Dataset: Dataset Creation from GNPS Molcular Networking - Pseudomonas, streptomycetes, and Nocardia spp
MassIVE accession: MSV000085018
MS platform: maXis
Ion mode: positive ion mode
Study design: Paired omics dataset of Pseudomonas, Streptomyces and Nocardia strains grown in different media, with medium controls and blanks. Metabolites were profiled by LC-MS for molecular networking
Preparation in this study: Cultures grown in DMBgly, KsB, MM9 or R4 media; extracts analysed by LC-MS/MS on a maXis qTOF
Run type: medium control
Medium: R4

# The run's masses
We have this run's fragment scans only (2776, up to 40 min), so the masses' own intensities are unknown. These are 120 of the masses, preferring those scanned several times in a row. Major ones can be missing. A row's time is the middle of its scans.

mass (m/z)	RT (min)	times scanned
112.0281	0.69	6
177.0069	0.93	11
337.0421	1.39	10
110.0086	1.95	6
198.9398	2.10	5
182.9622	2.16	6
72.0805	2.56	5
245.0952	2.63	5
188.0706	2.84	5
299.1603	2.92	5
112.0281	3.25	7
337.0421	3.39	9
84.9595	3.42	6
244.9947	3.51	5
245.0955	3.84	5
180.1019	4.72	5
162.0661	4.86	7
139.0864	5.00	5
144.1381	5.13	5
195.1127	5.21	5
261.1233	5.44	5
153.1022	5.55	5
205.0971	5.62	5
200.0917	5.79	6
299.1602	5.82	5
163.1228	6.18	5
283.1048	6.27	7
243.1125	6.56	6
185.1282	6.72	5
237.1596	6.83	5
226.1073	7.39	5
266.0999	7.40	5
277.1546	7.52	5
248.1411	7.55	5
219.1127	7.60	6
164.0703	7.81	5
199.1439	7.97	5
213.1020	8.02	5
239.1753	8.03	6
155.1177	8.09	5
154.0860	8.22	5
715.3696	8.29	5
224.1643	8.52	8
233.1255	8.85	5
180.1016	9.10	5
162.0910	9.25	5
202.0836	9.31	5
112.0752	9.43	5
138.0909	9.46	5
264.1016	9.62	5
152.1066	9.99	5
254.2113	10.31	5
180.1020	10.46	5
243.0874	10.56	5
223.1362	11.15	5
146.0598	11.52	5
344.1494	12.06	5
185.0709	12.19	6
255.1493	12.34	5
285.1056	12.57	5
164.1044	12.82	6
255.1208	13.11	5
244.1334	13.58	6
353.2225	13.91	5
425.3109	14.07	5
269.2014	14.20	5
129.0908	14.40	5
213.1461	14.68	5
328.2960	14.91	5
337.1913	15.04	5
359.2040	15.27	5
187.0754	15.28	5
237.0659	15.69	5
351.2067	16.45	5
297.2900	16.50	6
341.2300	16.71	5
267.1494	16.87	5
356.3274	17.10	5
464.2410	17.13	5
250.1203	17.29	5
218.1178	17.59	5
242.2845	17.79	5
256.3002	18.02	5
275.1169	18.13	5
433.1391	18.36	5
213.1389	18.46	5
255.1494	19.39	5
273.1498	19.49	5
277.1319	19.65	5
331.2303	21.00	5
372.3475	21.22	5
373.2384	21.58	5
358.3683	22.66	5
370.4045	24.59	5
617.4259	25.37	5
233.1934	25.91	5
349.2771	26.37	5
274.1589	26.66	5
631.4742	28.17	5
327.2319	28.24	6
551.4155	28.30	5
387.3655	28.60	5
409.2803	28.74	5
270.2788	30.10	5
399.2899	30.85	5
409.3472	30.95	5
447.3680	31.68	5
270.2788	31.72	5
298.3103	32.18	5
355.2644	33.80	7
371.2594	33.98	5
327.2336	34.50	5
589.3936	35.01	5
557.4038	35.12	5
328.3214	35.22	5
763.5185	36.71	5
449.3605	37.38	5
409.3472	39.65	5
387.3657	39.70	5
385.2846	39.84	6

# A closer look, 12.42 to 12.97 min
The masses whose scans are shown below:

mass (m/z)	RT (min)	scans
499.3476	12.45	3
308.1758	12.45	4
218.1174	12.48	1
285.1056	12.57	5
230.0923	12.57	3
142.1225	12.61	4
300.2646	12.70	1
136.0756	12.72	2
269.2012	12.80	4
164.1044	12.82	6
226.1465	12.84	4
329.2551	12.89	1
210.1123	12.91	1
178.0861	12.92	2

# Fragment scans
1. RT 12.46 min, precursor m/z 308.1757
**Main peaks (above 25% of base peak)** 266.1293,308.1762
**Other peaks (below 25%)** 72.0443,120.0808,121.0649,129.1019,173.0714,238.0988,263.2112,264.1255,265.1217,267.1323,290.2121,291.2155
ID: Best ion formula, uncertain: C19H22N3O+.
Peak assignments: m/z 308.1762 C19H22N3O+ (precursor); m/z 266.1293 C16H16N3O+ (C3H6 lost); m/z 265.1217 C16H15N3O+•; m/z 173.0714 C10H9N2O+ (C9H13N lost); m/z 129.1019 C6H13N2O+ (C13H9N lost)

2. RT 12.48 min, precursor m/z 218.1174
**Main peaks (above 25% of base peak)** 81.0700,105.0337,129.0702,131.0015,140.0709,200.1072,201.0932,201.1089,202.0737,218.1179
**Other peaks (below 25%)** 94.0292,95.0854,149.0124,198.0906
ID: The ion is C13H16NO2+.
Structure candidates for C13H15NO2 [M+H]+, most likely first: Securinine, O=C1C=C2C=CC3CC2(O1)C1CCCCN31 0.26; Fenimide, CCC1C(=O)NC(=O)C1(C)c1ccccc1 0.14; not listed 0.60
Peak assignments: m/z 218.1179 C13H16NO2+ (precursor); m/z 200.1072 C13H14NO+ (H2O lost); m/z 140.0709 C7H10NO2+ (C6H6 lost); m/z 129.0702 C10H9+ (C3H7NO2 lost); m/z 105.0337 C7H5O+ (C6H11NO lost); m/z 95.0854 C7H11+ (C6H5NO2 lost); m/z 94.0292 C5H4NO+ (C8H12O lost); m/z 81.0700 C6H9+ (C7H7NO2 lost)

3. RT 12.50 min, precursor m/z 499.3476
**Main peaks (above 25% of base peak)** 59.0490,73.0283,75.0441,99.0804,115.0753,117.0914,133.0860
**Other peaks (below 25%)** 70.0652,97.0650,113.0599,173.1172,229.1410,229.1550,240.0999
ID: Small ions: 75.0441 C3H7O2+, 73.0283 C3H5O2+, 70.0652 C4H8N+, 59.0490 C3H7O+.

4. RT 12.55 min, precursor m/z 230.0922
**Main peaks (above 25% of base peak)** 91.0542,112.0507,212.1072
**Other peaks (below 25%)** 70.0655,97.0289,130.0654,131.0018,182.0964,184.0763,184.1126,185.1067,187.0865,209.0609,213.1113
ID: Best ion formula, uncertain: C12H12N3O2+. A better scan would help confirm this.

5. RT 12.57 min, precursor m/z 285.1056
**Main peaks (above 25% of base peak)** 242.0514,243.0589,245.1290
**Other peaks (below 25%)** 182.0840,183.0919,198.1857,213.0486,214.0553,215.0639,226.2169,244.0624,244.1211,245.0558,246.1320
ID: Best ion formula, uncertain: C16H17N2OS+.
Peak assignments: m/z 243.0589 C13H11N2OS+ (C3H6 lost); m/z 242.0514 C13H10N2OS+•; m/z 215.0639 C12H11N2S+ (C4H6O lost); m/z 213.0486 C12H9N2S+ (C4H8O lost); m/z 183.0919 C12H11N2+ (C4H6OS lost)

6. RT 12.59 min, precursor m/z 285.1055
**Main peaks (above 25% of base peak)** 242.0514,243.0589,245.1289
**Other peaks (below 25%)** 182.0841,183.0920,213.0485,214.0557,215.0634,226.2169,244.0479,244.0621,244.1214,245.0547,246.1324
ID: Best ion formula, uncertain: C16H17N2OS+.
Peak assignments: m/z 243.0589 C13H11N2OS+ (C3H6 lost); m/z 242.0514 C13H10N2OS+•; m/z 215.0634 C12H11N2S+ (C4H6O lost); m/z 213.0485 C12H9N2S+ (C4H8O lost); m/z 183.0920 C12H11N2+ (C4H6OS lost)

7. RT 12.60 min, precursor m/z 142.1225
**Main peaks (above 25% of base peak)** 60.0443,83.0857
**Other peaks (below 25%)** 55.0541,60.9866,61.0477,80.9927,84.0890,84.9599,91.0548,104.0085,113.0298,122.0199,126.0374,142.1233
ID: C8H16NO+; most likely C8H15NO as [M+H]+. No structure assigned.
Structure candidates for C8H15NO [M+H]+, most likely first: N-Cyclohexylacetamide, CC(=O)NC1CCCCC1 0.26; not listed 0.74
Peak assignments: m/z 142.1233 C8H16NO+ (precursor); m/z 83.0857 C6H11+ (C2H5NO lost); m/z 60.0443 C2H6NO+ (C6H10 lost); m/z 55.0541 C4H7+ (C4H9NO lost)

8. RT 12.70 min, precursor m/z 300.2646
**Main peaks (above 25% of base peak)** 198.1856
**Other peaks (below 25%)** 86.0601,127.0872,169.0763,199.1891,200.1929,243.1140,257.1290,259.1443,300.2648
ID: C16H34N3O2+; most likely C16H33N3O2 as [M+H]+. No structure assigned.
Peak assignments: m/z 300.2648 C16H34N3O2+ (precursor); m/z 198.1856 C12H24NO+ (C4H10N2O lost); m/z 86.0601 C4H8NO+

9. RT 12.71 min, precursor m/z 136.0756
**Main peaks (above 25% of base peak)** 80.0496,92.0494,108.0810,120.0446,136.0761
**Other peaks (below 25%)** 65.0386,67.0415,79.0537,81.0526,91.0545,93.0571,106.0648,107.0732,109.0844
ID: The ion is C8H10NO+.
Peak assignments: m/z 136.0761 C8H10NO+ (precursor); m/z 120.0446 C7H6NO+ (CH4 lost); m/z 108.0810 C7H10N+ (CO lost); m/z 106.0648 C7H8N+ (CH2O lost); m/z 92.0494 C6H6N+ (C2H4O lost); m/z 91.0545 C7H7+ (CH3NO lost); m/z 80.0496 C5H6N+ (C3H4O lost); m/z 79.0537 C6H7+ (C2H3NO lost); m/z 65.0386 C5H5+ (C3H5NO lost)

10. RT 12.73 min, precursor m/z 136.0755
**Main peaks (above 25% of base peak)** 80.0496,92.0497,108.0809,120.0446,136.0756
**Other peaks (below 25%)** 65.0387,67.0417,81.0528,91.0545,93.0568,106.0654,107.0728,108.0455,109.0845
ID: The ion is C8H10NO+.
Peak assignments: m/z 136.0756 C8H10NO+ (precursor); m/z 120.0446 C7H6NO+ (CH4 lost); m/z 108.0809 C7H10N+ (CO lost); m/z 106.0654 C7H8N+ (CH2O lost); m/z 92.0497 C6H6N+ (C2H4O lost); m/z 91.0545 C7H7+ (CH3NO lost); m/z 80.0496 C5H6N+ (C3H4O lost); m/z 65.0387 C5H5+ (C3H5NO lost)

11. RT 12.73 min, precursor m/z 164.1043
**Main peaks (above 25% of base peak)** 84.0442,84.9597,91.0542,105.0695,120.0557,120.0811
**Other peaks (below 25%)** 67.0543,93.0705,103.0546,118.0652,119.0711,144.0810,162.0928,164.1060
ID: Best ion formula, uncertain: C10H14NO+.
Peak assignments: m/z 164.1060 C10H14NO+ (precursor); m/z 120.0811 C8H10N+ (C2H4O lost); m/z 118.0652 C8H8N+ (C2H6O lost); m/z 105.0695 C8H9+ (C2H5NO lost); m/z 103.0546 C8H7+ (C2H7NO lost); m/z 93.0705 C7H9+ (C3H5NO lost); m/z 91.0542 C7H7+ (C3H7NO lost); m/z 84.0442 C4H6NO+ (C6H8 lost); m/z 67.0543 C5H7+ (C5H7NO lost)

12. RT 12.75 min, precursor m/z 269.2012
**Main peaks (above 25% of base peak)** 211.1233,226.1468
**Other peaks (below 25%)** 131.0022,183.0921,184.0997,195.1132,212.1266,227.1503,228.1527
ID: C18H25N2+; most likely C18H24N2 as [M+H]+. No structure assigned.
Structure candidates for C18H24N2 [M+H]+, most likely first: 4-N-phenyl-1-N,4-N-di(propan-2-yl)benzene-1,4-diamine, CC(C)Nc1ccc(N(c2ccccc2)C(C)C)cc1 0.16; N-propan-2-yl-4-[4-(propan-2-ylamino)phenyl]aniline, CC(C)Nc1ccc(-c2ccc(NC(C)C)cc2)cc1 0.03; not listed 0.81
Peak assignments: m/z 226.1468 C15H18N2+•; m/z 211.1233 C14H15N2+ (C4H10 lost)

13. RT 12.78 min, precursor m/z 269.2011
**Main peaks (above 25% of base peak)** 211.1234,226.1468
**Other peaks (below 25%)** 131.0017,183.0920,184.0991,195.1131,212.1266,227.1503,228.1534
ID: C18H25N2+; most likely C18H24N2 as [M+H]+. No structure assigned.
Structure candidates for C18H24N2 [M+H]+, most likely first: 4-N-phenyl-1-N,4-N-di(propan-2-yl)benzene-1,4-diamine, CC(C)Nc1ccc(N(c2ccccc2)C(C)C)cc1 0.16; N-propan-2-yl-4-[4-(propan-2-ylamino)phenyl]aniline, CC(C)Nc1ccc(-c2ccc(NC(C)C)cc2)cc1 0.03; not listed 0.81
Peak assignments: m/z 226.1468 C15H18N2+•; m/z 211.1234 C14H15N2+ (C4H10 lost)

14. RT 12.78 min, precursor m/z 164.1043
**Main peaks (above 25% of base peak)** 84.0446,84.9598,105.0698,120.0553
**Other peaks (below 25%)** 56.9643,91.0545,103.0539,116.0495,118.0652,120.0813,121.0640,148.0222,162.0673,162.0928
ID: Best ion formula, uncertain: C10H14NO+.

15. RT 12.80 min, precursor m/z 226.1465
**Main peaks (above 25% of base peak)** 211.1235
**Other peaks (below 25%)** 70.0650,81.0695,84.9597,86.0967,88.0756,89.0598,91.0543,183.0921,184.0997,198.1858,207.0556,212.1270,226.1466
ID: Precursor loses C3H6 to 184.0997.

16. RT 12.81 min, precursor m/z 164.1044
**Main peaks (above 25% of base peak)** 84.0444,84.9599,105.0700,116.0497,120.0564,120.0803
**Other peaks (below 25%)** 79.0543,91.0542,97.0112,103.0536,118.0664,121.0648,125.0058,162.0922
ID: Best ion formula, uncertain: C10H14NO+.
Peak assignments: m/z 121.0648 C8H9O+ (C2H5N lost); m/z 120.0803 C8H10N+ (C2H4O lost); m/z 120.0564 C8H8O+•; m/z 118.0664 C8H8N+ (C2H6O lost); m/z 116.0497 C8H6N+; m/z 105.0700 C8H9+ (C2H5NO lost); m/z 103.0536 C8H7+ (C2H7NO lost); m/z 91.0542 C7H7+ (C3H7NO lost); m/z 84.0444 C4H6NO+ (C6H8 lost); m/z 79.0543 C6H7+ (C4H7NO lost)

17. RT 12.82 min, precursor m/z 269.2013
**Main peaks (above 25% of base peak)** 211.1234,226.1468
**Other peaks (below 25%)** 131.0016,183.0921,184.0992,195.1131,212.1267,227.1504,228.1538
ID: C18H25N2+; most likely C18H24N2 as [M+H]+. No structure assigned.
Structure candidates for C18H24N2 [M+H]+, most likely first: 4-N-phenyl-1-N,4-N-di(propan-2-yl)benzene-1,4-diamine, CC(C)Nc1ccc(N(c2ccccc2)C(C)C)cc1 0.16; N-propan-2-yl-4-[4-(propan-2-ylamino)phenyl]aniline, CC(C)Nc1ccc(-c2ccc(NC(C)C)cc2)cc1 0.03; not listed 0.81
Peak assignments: m/z 226.1468 C15H18N2+•; m/z 211.1234 C14H15N2+ (C4H10 lost)

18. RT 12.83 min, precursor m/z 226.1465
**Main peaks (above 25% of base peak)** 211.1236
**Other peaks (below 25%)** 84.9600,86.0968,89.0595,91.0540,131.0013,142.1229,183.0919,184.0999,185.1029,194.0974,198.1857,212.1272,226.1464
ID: Precursor loses C3H6 to 184.0999.

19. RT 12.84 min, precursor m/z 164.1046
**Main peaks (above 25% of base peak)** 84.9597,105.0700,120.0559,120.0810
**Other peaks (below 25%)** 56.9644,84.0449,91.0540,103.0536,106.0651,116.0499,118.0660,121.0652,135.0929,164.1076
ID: Best ion formula, uncertain: C10H14NO+.
Peak assignments: m/z 164.1076 C10H14NO+ (precursor); m/z 121.0652 C8H9O+ (C2H5N lost); m/z 120.0810 C8H10N+ (C2H4O lost); m/z 118.0660 C8H8N+ (C2H6O lost); m/z 116.0499 C8H6N+; m/z 106.0651 C7H8N+ (C3H6O lost); m/z 105.0700 C8H9+ (C2H5NO lost); m/z 103.0536 C8H7+ (C2H7NO lost); m/z 91.0540 C7H7+ (C3H7NO lost); m/z 84.0449 C4H6NO+ (C6H8 lost)

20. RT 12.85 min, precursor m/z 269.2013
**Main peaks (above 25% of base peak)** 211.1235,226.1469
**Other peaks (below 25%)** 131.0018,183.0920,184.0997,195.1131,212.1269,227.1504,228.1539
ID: C18H25N2+; most likely C18H24N2 as [M+H]+. No structure assigned.
Structure candidates for C18H24N2 [M+H]+, most likely first: 4-N-phenyl-1-N,4-N-di(propan-2-yl)benzene-1,4-diamine, CC(C)Nc1ccc(N(c2ccccc2)C(C)C)cc1 0.16; N-propan-2-yl-4-[4-(propan-2-ylamino)phenyl]aniline, CC(C)Nc1ccc(-c2ccc(NC(C)C)cc2)cc1 0.03; not listed 0.81
Peak assignments: m/z 226.1469 C15H18N2+•; m/z 211.1235 C14H15N2+ (C4H10 lost)

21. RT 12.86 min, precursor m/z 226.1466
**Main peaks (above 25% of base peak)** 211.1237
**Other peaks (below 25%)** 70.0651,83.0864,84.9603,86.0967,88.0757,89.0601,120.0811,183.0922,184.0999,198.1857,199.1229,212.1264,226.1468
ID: Precursor loses C3H6 to 184.0999.

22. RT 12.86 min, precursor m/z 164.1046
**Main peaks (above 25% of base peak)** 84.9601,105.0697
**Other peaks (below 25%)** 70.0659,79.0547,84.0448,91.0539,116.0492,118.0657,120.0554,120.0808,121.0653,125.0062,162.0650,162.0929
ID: Best ion formula, uncertain: C10H14NO+.

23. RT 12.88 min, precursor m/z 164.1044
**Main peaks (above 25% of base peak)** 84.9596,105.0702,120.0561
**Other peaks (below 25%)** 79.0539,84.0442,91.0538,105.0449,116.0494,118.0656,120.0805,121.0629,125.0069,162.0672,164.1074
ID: Best ion formula, uncertain: C10H14NO+.

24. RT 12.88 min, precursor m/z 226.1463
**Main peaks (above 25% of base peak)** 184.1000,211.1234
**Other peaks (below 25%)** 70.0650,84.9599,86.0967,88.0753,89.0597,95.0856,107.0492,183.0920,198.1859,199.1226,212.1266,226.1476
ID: Precursor loses C3H6 to 184.1000.

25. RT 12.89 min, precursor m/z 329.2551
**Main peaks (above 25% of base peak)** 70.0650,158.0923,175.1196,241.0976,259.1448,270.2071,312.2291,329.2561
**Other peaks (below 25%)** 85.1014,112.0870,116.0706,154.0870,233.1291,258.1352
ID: C16H33N4O3+; most likely C16H32N4O3 as [M+H]+. No structure assigned.
Structure candidates for C16H32N4O3 [M+H]+, most likely first: C10:0 N-Acyl Arginine, CCCCCCCCCC(=O)NC(CCCNC(=N)N)C(=O)O (in silico) 0.19; not listed 0.81
Peak assignments: m/z 329.2561 C16H33N4O3+ (precursor); m/z 312.2291 C16H30N3O3+ (NH3 lost); m/z 270.2071 C15H28NO3+ (CH5N3 lost); m/z 175.1196 C6H15N4O2+ (C10H18O lost); m/z 158.0923 C6H12N3O2+ (C10H21NO lost); m/z 154.0870 C8H12NO2+ (C8H21N3O lost); m/z 116.0706 C5H10NO2+; m/z 112.0870 C5H10N3+; m/z 85.1014 C6H13+; m/z 70.0650 C4H8N+

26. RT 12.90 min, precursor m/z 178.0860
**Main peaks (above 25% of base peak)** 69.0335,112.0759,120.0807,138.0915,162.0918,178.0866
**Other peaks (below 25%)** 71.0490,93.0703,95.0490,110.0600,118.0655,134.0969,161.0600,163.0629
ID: The ion is C10H12NO2+.
Peak assignments: m/z 178.0866 C10H12NO2+ (precursor); m/z 161.0600 C10H9O2+ (NH3 lost); m/z 134.0969 C9H12N+ (CO2 lost); m/z 120.0807 C8H10N+ (C2H2O2 lost); m/z 118.0655 C8H8N+ (C2H4O2 lost); m/z 112.0759 C6H10NO+ (C4H2O lost); m/z 110.0600 C6H8NO+ (C4H4O lost); m/z 95.0490 C6H7O+ (C4H5NO lost); m/z 93.0703 C7H9+ (C3H3NO2 lost); m/z 71.0490 C4H7O+ (C6H5NO lost); m/z 69.0335 C4H5O+ (C6H7NO lost)

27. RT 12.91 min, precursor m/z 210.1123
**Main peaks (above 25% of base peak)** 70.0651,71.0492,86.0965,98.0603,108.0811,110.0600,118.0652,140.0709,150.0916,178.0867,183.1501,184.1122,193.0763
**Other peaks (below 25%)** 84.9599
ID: C11H16NO3+; most likely C11H15NO3 as [M+H]+. No structure assigned.
Peak assignments: m/z 178.0867 C10H12NO2+ (CH4O lost); m/z 150.0916 C9H12NO+ (C2H4O2 lost); m/z 140.0709 C7H10NO2+ (C4H6O lost); m/z 118.0652 C8H8N+ (C3H8O3 lost); m/z 110.0600 C6H8NO+ (C5H8O2 lost); m/z 108.0811 C7H10N+ (C4H6O3 lost); m/z 98.0603 C5H8NO+ (C6H8O2 lost); m/z 86.0965 C5H12N+ (C6H4O3 lost); m/z 71.0492 C4H7O+ (C7H9NO2 lost); m/z 70.0651 C4H8N+ (C7H8O3 lost)

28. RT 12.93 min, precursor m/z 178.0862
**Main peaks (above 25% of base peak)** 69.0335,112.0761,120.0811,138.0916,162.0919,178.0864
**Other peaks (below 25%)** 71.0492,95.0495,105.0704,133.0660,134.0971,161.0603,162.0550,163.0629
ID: The ion is C10H12NO2+.
Peak assignments: m/z 178.0864 C10H12NO2+ (precursor); m/z 163.0629 C9H9NO2+•; m/z 162.0550 C9H8NO2+ (CH4 lost); m/z 161.0603 C10H9O2+ (NH3 lost); m/z 134.0971 C9H12N+ (CO2 lost); m/z 133.0660 C9H9O+ (CH3NO lost); m/z 120.0811 C8H10N+ (C2H2O2 lost); m/z 112.0761 C6H10NO+ (C4H2O lost); m/z 105.0704 C8H9+ (C2H3NO2 lost); m/z 95.0495 C6H7O+ (C4H5NO lost); m/z 71.0492 C4H7O+ (C6H5NO lost); m/z 69.0335 C4H5O+ (C6H7NO lost)

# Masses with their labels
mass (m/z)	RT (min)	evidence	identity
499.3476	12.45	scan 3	unknown
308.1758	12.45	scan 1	tentatively C19H22N3O+
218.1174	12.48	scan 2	C13H16NO2+
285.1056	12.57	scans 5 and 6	tentatively C16H17N2OS+
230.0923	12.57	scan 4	tentatively C12H12N3O2+
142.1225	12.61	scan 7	probably C8H15NO [M+H]+
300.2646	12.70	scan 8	probably C16H33N3O2 [M+H]+
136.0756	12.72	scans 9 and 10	C8H10NO+
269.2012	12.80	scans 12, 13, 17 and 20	probably C18H24N2 [M+H]+
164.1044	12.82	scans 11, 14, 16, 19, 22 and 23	tentatively C10H14NO+
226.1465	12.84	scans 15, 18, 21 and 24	unknown
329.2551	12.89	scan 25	probably C16H32N4O3 [M+H]+
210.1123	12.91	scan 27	probably C11H15NO3 [M+H]+
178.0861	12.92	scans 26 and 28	C10H12NO2+